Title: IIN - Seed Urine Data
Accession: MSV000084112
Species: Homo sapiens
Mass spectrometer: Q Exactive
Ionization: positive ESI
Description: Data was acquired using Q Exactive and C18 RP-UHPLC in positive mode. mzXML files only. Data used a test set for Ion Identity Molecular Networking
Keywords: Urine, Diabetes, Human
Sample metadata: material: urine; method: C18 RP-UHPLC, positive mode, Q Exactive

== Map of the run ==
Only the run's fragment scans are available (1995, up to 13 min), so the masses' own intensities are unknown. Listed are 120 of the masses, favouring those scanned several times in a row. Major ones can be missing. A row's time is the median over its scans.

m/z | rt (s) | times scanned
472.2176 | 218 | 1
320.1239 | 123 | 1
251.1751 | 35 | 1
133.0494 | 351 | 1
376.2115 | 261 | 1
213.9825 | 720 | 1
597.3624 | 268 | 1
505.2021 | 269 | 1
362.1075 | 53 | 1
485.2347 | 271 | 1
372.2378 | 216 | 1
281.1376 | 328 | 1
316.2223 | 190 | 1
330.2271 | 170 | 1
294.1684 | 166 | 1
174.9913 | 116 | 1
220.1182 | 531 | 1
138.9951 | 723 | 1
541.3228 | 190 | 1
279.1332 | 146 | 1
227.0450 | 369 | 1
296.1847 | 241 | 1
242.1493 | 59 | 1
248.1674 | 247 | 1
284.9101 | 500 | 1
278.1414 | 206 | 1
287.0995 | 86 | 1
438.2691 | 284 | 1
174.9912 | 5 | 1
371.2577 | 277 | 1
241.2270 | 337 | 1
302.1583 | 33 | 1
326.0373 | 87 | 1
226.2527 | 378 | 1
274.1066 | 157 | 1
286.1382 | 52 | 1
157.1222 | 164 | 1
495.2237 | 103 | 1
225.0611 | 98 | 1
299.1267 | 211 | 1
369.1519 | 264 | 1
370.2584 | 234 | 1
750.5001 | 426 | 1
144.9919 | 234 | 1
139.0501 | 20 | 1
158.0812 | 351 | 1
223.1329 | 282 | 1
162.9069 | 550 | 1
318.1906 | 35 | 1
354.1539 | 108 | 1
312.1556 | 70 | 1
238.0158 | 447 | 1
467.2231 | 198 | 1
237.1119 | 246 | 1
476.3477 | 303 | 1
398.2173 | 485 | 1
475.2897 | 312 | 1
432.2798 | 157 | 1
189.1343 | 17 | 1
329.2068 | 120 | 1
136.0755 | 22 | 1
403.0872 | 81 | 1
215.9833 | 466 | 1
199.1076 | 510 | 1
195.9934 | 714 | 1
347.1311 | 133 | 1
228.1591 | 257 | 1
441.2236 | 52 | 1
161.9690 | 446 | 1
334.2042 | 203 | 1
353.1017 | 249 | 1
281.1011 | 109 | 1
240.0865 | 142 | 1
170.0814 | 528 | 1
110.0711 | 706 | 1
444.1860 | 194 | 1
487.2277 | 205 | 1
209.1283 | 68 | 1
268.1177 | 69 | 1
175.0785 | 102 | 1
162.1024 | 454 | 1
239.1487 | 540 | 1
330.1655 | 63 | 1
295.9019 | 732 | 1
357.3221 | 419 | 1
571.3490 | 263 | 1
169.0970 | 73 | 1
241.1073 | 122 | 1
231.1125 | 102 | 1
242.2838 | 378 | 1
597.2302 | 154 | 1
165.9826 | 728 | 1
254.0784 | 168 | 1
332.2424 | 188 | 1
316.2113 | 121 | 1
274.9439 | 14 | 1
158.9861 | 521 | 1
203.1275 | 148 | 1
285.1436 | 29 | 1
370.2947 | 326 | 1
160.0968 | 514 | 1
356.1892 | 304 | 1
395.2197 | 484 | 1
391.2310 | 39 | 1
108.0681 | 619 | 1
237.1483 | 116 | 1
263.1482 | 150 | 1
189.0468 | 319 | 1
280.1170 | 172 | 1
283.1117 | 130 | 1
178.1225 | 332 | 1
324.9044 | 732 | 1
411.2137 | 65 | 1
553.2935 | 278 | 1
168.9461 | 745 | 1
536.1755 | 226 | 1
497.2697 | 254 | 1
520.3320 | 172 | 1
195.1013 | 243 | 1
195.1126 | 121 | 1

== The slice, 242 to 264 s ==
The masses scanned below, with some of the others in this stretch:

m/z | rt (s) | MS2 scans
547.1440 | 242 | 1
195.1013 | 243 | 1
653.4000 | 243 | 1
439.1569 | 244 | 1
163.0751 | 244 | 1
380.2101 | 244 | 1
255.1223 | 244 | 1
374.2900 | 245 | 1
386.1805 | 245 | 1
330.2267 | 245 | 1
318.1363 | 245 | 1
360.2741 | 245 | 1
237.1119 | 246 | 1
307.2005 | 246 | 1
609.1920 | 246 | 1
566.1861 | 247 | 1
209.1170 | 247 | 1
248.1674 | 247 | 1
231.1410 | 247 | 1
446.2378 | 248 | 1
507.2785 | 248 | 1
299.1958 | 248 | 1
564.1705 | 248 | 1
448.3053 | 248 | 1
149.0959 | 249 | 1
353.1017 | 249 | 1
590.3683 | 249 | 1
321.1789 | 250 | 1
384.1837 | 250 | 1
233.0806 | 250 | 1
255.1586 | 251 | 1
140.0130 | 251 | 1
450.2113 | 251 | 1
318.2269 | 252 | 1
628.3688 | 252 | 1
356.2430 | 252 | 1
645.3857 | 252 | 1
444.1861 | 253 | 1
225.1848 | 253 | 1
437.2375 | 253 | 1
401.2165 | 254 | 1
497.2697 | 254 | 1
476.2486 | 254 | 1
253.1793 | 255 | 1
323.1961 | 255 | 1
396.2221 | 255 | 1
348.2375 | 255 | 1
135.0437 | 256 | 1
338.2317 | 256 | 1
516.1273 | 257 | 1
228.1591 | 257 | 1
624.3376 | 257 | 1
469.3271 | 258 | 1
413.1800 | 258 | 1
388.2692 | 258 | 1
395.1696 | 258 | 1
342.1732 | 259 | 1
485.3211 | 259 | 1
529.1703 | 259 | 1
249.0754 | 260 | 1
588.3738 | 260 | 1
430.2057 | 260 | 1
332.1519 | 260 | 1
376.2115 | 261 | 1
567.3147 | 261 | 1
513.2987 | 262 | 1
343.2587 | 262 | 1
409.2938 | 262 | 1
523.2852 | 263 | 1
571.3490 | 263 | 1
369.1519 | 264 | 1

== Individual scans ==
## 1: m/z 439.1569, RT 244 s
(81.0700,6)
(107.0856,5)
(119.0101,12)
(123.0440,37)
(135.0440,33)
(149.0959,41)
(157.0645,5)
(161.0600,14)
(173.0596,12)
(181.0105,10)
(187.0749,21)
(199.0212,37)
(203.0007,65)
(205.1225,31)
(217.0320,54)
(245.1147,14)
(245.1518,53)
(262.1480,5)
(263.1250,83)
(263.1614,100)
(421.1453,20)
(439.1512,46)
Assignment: Precursor loses H2O to 421.1453, C6H8O6 to 263.1250. Ion formula probably C19H28NaO10+. (p = 0.90)

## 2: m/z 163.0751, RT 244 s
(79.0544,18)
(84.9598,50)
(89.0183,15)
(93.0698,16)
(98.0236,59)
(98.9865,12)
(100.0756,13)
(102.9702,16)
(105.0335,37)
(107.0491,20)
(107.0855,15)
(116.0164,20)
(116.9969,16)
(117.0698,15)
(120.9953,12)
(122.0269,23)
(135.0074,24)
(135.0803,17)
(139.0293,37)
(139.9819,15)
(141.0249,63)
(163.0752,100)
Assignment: Precursor loses CO to 135.0803, CH2O2 to 117.0698. Fragments with one fitting formula: 135.0803 C9H11O+, 107.0855 C8H11+, 107.0491 C7H7O+, 93.0698 C7H9+, 79.0544 C6H7+.

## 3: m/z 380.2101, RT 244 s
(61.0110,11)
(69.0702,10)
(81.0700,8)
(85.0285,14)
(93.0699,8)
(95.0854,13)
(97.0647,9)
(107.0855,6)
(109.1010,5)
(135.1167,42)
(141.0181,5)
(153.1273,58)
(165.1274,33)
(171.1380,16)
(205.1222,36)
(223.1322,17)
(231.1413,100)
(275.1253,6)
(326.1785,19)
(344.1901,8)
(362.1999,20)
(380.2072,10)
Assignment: Precursor loses H2O to 362.1999, 3 H2O to 326.1785. Assigned product ions: 362.1999 C17H32NO5S+, 231.1413 C12H23O2S+, 205.1222 C13H17O2+, 165.1274 C11H17O+, 153.1273 C10H17O+, 135.1167 C10H15+. Ion formula probably C17H34NO6S+. (p = 0.58)

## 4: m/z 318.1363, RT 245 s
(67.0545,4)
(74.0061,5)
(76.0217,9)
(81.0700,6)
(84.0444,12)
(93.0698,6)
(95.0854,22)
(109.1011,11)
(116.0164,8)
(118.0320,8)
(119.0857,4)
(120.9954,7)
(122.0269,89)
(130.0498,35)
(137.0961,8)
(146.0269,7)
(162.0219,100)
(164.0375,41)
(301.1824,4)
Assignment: Ion formula probably C14H24NO5S+. (p = 0.53)

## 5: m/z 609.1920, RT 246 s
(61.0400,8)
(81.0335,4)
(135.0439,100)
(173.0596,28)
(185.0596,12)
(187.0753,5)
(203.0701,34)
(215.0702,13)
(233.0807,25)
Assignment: Candidate ion formulas, none certain: C27H33N2O14+, score 0.63. Assuming C27H33N2O14+: fragments: 203.0701 C12H11O3+, 173.0596 C11H9O2+, 135.0439 C8H7O2+.

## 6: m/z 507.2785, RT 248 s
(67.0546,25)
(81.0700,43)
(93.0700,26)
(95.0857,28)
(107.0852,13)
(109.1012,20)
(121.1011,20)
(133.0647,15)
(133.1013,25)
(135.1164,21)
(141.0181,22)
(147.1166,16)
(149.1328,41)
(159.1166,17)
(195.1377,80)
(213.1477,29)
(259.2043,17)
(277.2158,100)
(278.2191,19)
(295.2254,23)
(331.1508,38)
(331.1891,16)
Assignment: Peaks explained: 277.2158 C18H29O2+, 195.1377 C12H19O2+, 81.0700 C6H9+. Ion formula probably C24H43O11+. (p = 0.70)

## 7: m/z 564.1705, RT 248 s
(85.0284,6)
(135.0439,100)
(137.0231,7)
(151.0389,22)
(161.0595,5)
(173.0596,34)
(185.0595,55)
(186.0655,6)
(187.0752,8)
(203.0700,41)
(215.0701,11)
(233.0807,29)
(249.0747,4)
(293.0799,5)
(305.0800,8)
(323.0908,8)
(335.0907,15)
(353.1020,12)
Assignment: Likely formula C26H26O13 ([M+NH4]+, ion C26H30NO13+). (p = 0.99).
Possible structures for C26H26O13 [M+NH4]+ (probability):
11% O=C(O)C1OC(Oc2cc3c(cc2C2OCC4C(c5ccc6c(c5)OCO6)OCC24)OCO3)C(O)C(O)C1O (in silico)
6% O=C(O)C1OC(Oc2c(C3OCC4C(c5ccc6c(c5)OCO6)OCC34)ccc3c2OCO3)C(O)C(O)C1O (in silico)
3% O=C(O)C1OC(Oc2cc(C3OCC4C(c5ccc6c(c5)OCO6)OCC34)cc3c2OCO3)C(O)C(O)C1O (in silico)
80% not listed

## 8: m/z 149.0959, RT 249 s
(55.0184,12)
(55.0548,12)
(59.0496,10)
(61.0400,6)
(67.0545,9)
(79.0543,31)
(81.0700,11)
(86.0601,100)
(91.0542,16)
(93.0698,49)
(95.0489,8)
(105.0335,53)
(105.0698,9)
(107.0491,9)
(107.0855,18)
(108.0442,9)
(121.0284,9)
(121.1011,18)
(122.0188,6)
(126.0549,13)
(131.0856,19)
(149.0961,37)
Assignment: Precursor loses H2O to 131.0856, CO to 121.1011, C2H2O to 107.0855. Ion formula C10H13O+; adduct and structure open. (p = 1.00)

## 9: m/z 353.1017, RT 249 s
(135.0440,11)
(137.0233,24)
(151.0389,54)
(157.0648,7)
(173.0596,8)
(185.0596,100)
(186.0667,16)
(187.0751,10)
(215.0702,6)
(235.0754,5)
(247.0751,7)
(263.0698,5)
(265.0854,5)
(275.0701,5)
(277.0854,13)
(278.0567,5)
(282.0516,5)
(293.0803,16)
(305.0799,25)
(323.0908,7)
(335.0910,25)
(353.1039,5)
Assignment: Ion formula C20H17O6+; adduct and structure open. (p = 1.00)

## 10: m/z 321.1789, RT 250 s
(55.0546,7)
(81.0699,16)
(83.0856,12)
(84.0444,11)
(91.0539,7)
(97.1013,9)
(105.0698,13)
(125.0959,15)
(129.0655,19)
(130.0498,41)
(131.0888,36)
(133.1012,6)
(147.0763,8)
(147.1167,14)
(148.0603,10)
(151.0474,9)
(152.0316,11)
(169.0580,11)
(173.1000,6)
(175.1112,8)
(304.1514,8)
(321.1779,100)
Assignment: Fragments with one fitting formula: 147.1167 C11H15+, 130.0498 C5H8NO3+, 129.0655 C5H9N2O2+, 125.0959 C8H13O+, 81.0699 C6H9+.

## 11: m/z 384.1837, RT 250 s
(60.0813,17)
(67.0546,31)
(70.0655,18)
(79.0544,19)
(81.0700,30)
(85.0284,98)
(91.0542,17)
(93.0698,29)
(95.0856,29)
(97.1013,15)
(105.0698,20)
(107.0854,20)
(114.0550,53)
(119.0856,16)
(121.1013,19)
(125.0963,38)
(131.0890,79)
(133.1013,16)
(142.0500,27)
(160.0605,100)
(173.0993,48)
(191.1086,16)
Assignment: Ion formula probably C19H30NO5S+. This ion alone may not settle the call. (p = 0.64)

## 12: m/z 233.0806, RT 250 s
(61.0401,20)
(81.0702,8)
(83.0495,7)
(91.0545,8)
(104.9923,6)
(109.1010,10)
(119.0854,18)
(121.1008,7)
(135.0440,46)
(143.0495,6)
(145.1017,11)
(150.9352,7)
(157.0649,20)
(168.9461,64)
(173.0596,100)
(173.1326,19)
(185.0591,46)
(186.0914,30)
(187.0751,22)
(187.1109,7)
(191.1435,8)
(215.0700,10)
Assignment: Fragment formulas: 187.0751 C12H11O2+, 185.0591 C12H9O2+, 173.0596 C11H9O2+, 135.0440 C8H7O2+. Ion formula C13H13O4+; adduct and structure open. (p = 0.99).
Possible structures for C13H12O4 [M+H]+ (probability):
14% 5-(1,3-benzodioxol-5-yl)-3-methylpenta-2,4-dienoic acid, CC(C=Cc1ccc2c(c1)OCO2)=CC(=O)O
12% 5-(1,3-benzodioxol-5-yl)-4-methylpenta-2,4-dienoic acid, CC(C=CC(=O)O)=Cc1ccc2c(c1)OCO2
10% 3-(1,3-benzodioxol-5-ylmethylidene)pentane-2,4-dione, CC(=O)C(=Cc1ccc2c(c1)OCO2)C(C)=O
64% not listed

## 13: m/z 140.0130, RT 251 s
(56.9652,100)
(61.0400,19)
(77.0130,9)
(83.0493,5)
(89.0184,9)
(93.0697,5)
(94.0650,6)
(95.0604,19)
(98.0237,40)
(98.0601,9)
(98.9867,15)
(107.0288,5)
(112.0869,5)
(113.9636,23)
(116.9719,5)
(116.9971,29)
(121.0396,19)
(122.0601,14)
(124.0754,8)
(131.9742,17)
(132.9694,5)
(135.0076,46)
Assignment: No annotation.

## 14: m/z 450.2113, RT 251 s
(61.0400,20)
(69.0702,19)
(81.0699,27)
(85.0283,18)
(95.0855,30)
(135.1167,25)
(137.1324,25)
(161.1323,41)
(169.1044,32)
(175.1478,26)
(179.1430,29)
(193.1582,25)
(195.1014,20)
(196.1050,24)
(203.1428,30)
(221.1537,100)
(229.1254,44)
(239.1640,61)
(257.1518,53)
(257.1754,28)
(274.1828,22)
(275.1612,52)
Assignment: Fragments with one fitting formula: 161.1323 C12H17+, 137.1324 C10H17+, 135.1167 C10H15+, 95.0855 C7H11+, 81.0699 C6H9+.

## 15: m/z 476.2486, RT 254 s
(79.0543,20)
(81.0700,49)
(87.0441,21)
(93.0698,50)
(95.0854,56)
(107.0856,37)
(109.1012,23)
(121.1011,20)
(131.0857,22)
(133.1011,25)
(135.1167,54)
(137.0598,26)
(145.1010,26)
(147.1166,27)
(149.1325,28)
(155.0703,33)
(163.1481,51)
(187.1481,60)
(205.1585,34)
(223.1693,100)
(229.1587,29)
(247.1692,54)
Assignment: Ion formula probably C20H39NNaO10+. This ion alone may not settle the call. (p = 0.71)

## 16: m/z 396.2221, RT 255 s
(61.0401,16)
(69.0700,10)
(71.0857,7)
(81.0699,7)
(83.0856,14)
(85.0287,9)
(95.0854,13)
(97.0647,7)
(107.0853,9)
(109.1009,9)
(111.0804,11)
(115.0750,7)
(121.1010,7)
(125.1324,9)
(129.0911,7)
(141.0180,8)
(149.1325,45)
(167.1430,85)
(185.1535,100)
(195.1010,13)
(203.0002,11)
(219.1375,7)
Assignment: Likely formula C17H30O9 ([M+NH4]+, ion C17H34NO9+). (p = 0.97)

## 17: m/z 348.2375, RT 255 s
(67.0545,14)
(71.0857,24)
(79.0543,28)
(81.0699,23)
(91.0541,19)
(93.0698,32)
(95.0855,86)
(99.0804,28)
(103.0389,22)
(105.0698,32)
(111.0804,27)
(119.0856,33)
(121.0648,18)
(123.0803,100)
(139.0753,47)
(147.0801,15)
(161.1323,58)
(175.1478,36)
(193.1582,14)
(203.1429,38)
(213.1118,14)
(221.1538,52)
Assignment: Likely formula C17H30O6 ([M+NH4]+, ion C17H34NO6+). (p = 0.96)

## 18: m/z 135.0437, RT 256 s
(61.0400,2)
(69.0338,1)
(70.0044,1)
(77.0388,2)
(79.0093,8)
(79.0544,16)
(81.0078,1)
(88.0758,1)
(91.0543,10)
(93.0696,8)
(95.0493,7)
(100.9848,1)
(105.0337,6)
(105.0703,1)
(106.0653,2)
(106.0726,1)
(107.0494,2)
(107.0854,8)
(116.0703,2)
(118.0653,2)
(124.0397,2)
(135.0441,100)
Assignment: Ion formula C8H7O2+; adduct and structure open. May be an in-source fragment. (p = 0.95)

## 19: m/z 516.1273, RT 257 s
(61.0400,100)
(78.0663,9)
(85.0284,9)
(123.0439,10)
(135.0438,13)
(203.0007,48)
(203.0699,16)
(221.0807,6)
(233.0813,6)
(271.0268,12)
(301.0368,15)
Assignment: Fragments with one fitting formula: 123.0439 C7H7O2+, 85.0284 C4H5O2+. Candidate ion formulas, none certain: C20H26N3O11S+, score 0.11.

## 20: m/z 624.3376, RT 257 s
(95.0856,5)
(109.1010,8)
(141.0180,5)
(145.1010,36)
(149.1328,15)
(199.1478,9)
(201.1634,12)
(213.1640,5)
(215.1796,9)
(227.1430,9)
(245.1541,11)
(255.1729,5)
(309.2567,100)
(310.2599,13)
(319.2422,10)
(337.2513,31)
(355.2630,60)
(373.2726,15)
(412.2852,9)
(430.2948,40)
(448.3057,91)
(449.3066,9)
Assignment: Assigned product ions: 448.3057 C26H42NO5+, 430.2948 C26H40NO4+, 355.2630 C24H35O2+, 309.2567 C23H33+. Likely formula C32H49NO11 ([M+H]+, ion C32H50NO11+). (p = 0.94) Class: Steroids and steroid derivatives.

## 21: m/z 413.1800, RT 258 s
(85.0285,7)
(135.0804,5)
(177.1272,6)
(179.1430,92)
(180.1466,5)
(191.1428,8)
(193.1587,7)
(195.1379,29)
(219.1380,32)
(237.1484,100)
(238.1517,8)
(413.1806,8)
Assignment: Ion formula probably C20H29O9+. This ion alone may not settle the call. (p = 0.78)

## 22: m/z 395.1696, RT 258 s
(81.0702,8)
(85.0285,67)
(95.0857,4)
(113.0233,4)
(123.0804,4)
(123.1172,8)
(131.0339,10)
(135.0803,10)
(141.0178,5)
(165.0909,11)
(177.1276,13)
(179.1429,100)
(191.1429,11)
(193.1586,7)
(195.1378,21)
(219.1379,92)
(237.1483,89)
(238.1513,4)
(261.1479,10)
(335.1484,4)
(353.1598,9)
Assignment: Precursor loses C6H8O6 to 219.1379. Ion formula probably C20H27O8+. (p = 0.88) Class: Organooxygen compounds.

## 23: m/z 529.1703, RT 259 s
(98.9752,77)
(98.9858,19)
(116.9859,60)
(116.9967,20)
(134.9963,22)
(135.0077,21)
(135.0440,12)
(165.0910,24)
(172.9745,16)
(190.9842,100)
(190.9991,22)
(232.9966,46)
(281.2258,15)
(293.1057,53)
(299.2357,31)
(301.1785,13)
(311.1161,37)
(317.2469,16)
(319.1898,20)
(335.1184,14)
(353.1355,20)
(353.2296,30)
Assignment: Not annotated.

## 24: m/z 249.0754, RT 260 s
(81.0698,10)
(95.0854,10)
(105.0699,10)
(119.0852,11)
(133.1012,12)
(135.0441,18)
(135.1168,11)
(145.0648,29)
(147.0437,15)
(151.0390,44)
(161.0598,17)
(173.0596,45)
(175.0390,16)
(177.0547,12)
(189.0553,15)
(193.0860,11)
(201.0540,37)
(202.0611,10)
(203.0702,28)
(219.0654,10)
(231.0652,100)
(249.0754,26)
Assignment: Ion formula C13H13O5+; adduct and structure open. (p = 0.99)

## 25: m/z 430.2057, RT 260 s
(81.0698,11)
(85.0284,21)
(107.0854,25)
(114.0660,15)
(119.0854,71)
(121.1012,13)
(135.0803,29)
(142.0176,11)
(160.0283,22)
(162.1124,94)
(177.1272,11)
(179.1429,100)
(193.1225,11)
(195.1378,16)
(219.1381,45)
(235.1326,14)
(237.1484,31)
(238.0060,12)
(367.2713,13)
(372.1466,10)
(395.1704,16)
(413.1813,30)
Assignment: Ion formula probably C20H32NO9+. This ion alone may not settle the call. (p = 0.65)

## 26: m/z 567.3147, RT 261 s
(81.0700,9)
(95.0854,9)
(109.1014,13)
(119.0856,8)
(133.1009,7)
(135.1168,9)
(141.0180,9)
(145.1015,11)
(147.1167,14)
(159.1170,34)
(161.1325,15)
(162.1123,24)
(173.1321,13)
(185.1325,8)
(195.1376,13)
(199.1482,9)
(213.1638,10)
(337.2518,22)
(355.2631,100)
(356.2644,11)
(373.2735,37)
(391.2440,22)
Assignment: Peaks explained: 373.2735 C24H37O3+, 355.2631 C24H35O2+, 337.2518 C24H33O+, 161.1325 C12H17+, 159.1170 C12H15+, 147.1167 C11H15+. Ion formula C30H47O10+; adduct and structure open. (p = 1.00) Class: Steroids and steroid derivatives.

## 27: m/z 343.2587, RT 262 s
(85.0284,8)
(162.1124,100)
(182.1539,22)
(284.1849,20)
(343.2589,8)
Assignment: Fragments: 284.1849 C15H26NO4+, 182.1539 C11H20NO+, 162.1124 C7H16NO3+, 85.0284 C4H5O2+. Ion formula probably C18H35N2O4+. (p = 0.51)

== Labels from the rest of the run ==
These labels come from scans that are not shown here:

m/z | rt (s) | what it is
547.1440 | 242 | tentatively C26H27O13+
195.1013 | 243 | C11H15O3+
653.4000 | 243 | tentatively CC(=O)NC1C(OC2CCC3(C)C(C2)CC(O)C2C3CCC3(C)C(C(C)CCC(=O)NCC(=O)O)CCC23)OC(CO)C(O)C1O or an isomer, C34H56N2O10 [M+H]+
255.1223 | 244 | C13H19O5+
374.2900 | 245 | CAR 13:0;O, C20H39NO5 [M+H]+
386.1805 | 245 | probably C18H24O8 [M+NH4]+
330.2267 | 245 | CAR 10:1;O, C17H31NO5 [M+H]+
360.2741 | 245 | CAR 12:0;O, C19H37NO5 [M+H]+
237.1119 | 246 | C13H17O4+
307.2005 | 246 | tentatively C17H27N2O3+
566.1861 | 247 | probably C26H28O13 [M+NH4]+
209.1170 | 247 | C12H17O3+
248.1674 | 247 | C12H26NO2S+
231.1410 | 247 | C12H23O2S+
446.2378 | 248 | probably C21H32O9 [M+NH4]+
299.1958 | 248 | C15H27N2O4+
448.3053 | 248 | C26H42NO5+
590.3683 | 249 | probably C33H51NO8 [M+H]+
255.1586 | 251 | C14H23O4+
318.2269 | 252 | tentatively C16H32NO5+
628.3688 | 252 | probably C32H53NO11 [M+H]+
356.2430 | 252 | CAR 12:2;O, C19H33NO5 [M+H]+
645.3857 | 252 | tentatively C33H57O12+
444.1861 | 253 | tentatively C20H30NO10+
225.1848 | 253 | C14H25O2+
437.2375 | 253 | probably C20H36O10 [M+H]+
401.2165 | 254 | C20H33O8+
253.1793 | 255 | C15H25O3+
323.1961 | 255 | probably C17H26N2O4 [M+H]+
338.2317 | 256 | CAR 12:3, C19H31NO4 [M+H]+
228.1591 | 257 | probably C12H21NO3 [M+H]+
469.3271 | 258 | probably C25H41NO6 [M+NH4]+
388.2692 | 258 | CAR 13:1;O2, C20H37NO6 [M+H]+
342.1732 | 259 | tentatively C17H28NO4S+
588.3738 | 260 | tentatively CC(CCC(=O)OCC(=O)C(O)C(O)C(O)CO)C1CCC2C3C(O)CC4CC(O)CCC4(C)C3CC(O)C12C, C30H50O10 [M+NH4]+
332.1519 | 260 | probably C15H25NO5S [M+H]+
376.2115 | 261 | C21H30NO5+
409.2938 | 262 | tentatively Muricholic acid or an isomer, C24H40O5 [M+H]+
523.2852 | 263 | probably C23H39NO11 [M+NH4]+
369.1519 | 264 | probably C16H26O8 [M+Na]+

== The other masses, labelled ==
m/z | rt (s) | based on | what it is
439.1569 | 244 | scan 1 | tentatively C19H28NaO10+
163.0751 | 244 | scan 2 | unknown
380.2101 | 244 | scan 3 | tentatively C17H34NO6S+
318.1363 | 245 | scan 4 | tentatively C14H24NO5S+
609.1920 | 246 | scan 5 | unknown
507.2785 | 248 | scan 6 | tentatively C24H43O11+
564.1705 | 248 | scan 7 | probably C26H26O13 [M+NH4]+
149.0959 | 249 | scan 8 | C10H13O+
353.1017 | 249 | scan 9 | C20H17O6+
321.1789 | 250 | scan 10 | unknown
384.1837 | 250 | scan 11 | tentatively C19H30NO5S+
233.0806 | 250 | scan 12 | C13H13O4+
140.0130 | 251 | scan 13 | unknown
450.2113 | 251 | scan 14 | unknown
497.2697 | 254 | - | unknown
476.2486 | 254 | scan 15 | tentatively C20H39NNaO10+
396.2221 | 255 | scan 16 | probably C17H30O9 [M+NH4]+
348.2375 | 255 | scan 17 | probably C17H30O6 [M+NH4]+
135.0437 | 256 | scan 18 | probably C8H7O2+
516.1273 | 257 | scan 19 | unknown
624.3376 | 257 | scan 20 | probably C32H49NO11 [M+H]+
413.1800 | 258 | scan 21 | tentatively C20H29O9+
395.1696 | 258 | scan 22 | tentatively C20H27O8+
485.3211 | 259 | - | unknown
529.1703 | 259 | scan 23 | unknown
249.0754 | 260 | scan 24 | C13H13O5+
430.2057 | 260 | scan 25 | tentatively C20H32NO9+
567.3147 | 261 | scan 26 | C30H47O10+
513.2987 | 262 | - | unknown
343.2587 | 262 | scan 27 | tentatively C18H35N2O4+
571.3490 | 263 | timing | probably [M+H]+ of the molecule that gives 588.3738 (C30H50O10)

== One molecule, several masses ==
- At 260 s, 2 masses probably come from one molecule, tentatively CC(CCC(=O)OCC(=O)C(O)C(O)C(O)CO)C1CCC2C3C(O)CC4CC(O)CCC4(C)C3CC(O)C12C (C30H50O10): 588.3738 [M+NH4]+ and 571.3490 [M+H]+.